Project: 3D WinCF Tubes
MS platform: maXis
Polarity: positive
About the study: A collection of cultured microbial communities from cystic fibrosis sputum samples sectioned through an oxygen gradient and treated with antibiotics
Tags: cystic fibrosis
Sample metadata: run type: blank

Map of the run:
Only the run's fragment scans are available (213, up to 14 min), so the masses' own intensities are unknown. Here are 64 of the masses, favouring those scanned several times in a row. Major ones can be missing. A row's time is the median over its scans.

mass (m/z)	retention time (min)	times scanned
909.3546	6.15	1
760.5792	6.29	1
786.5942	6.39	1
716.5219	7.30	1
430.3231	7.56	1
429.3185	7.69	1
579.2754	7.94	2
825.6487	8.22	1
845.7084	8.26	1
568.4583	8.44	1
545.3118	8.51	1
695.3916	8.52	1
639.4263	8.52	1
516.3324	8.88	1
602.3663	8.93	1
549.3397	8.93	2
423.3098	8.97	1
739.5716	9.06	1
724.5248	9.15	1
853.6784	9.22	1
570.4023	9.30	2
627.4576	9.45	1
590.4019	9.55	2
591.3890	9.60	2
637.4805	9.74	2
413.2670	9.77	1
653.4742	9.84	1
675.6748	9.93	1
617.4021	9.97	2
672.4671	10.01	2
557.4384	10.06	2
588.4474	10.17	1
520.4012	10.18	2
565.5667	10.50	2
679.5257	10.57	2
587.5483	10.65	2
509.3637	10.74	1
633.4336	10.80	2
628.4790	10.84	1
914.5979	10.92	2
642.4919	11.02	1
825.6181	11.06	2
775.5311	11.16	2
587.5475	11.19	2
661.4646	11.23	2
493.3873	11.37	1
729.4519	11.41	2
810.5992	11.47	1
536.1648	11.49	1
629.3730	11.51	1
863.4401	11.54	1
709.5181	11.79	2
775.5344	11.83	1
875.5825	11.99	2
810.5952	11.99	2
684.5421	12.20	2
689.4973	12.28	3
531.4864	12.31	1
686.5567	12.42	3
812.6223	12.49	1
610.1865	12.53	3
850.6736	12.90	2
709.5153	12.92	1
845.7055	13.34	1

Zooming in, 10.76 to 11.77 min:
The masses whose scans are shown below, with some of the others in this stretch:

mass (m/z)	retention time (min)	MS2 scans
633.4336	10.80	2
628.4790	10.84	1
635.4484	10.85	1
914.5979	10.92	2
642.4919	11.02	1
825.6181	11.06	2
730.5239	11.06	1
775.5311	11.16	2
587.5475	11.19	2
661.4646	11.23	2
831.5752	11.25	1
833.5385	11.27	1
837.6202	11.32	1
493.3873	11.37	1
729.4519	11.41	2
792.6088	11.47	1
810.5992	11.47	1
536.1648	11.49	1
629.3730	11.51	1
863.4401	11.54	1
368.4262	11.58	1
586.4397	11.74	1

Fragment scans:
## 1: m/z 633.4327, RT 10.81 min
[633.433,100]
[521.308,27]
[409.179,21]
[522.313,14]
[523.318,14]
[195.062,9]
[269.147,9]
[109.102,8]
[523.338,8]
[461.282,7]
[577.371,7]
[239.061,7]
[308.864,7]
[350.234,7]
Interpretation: Precursor loses C4H8 to 577.371. By mass alone: 109.102 C8H13+. Formula: undetermined. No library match.

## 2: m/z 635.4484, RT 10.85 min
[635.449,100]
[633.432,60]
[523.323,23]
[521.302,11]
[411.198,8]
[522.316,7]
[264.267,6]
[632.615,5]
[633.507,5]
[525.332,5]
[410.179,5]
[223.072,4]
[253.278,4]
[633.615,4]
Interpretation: Tentative composition C35H64NaO8+. This ion alone may not settle the call.

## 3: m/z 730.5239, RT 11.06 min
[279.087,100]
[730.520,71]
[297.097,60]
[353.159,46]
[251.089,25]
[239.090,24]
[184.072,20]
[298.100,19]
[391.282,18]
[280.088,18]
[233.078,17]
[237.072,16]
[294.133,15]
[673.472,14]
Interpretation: Tentatively Ibrexafungerp, CC(C)C(C)C1(C)CCC2(C)C3CCC4C5(COCC4(C)C(OCC(C)(N)C(C)(C)C)C(n4ncnc4-c4ccncc4)C5)C3=CCC2(C)C1C(=O)O or a related isomer (C44H67N5O4, [M+H]+). This scan alone may not settle the call.
Peak formulas, by exact mass: 730.520 precursor; 673.472 C41H61N4O4+ (loss of C3H7N); 353.159 C19H21N4O3+; 297.097 C15H13N4O3+; 294.133 C16H16N5O+; 279.087 C15H11N4O2+

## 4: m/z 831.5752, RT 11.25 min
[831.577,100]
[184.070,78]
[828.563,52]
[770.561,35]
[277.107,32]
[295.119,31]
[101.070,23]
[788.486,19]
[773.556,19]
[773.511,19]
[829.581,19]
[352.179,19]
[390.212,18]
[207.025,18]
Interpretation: By mass alone: 101.070 C4H9N2O+. Formula: undetermined. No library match.

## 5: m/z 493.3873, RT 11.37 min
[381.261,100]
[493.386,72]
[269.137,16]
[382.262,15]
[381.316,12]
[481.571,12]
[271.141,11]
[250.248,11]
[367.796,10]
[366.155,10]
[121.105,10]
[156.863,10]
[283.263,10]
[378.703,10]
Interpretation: Likely formula C28H54O5 ([M+Na]+, ion C28H54NaO5+). This scan alone may not settle the call.
Possible structures for C28H54O5 [M+Na]+ (probability): 2-ethylhexyl 6-[6-(2-ethylhexoxy)-6-oxohexoxy]hexanoate, CCCCC(CC)COC(=O)CCCCCOCCCCCC(=O)OCC(CC)CCCC 0.17; not listed 0.83
Peak formulas, by exact mass: 493.386 precursor; 381.261 C20H38NaO5+; 283.263 C18H35O2+

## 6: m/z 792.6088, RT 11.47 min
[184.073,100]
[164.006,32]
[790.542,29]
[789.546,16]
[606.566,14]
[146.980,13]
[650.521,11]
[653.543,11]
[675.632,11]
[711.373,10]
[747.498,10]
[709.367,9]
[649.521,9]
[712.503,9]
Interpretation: Tentative composition C43H87NO9P+.
Peak formulas, by exact mass: 653.543 C36H78O7P+

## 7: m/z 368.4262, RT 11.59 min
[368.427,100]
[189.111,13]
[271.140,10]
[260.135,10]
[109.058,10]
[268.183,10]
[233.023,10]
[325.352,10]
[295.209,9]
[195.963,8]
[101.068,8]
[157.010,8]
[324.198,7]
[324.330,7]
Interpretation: Tentative composition C25H54N+. This scan alone may not settle the call.

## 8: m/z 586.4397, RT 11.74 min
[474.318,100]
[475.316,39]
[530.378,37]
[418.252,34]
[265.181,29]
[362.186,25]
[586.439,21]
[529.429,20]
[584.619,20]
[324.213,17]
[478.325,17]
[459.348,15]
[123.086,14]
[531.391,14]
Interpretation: Tentative composition C38H56N3O2+. This scan alone may not settle the call.

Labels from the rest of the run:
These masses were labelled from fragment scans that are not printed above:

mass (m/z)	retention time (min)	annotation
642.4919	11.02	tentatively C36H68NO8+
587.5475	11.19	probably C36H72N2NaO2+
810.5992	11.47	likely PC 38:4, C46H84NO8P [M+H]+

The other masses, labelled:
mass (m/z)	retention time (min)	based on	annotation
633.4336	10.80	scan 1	no label
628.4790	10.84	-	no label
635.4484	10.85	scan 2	tentatively C35H64NaO8+
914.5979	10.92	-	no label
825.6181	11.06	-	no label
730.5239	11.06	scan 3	tentatively Ibrexafungerp or an isomer, C44H67N5O4 [M+H]+
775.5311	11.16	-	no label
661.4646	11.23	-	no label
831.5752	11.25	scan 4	no label
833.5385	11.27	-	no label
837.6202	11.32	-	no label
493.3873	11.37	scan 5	probably C28H54O5 [M+Na]+
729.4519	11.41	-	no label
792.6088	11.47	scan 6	tentatively C43H87NO9P+
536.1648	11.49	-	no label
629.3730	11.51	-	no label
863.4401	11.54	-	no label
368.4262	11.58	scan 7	tentatively C25H54N+
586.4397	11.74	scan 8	tentatively C38H56N3O2+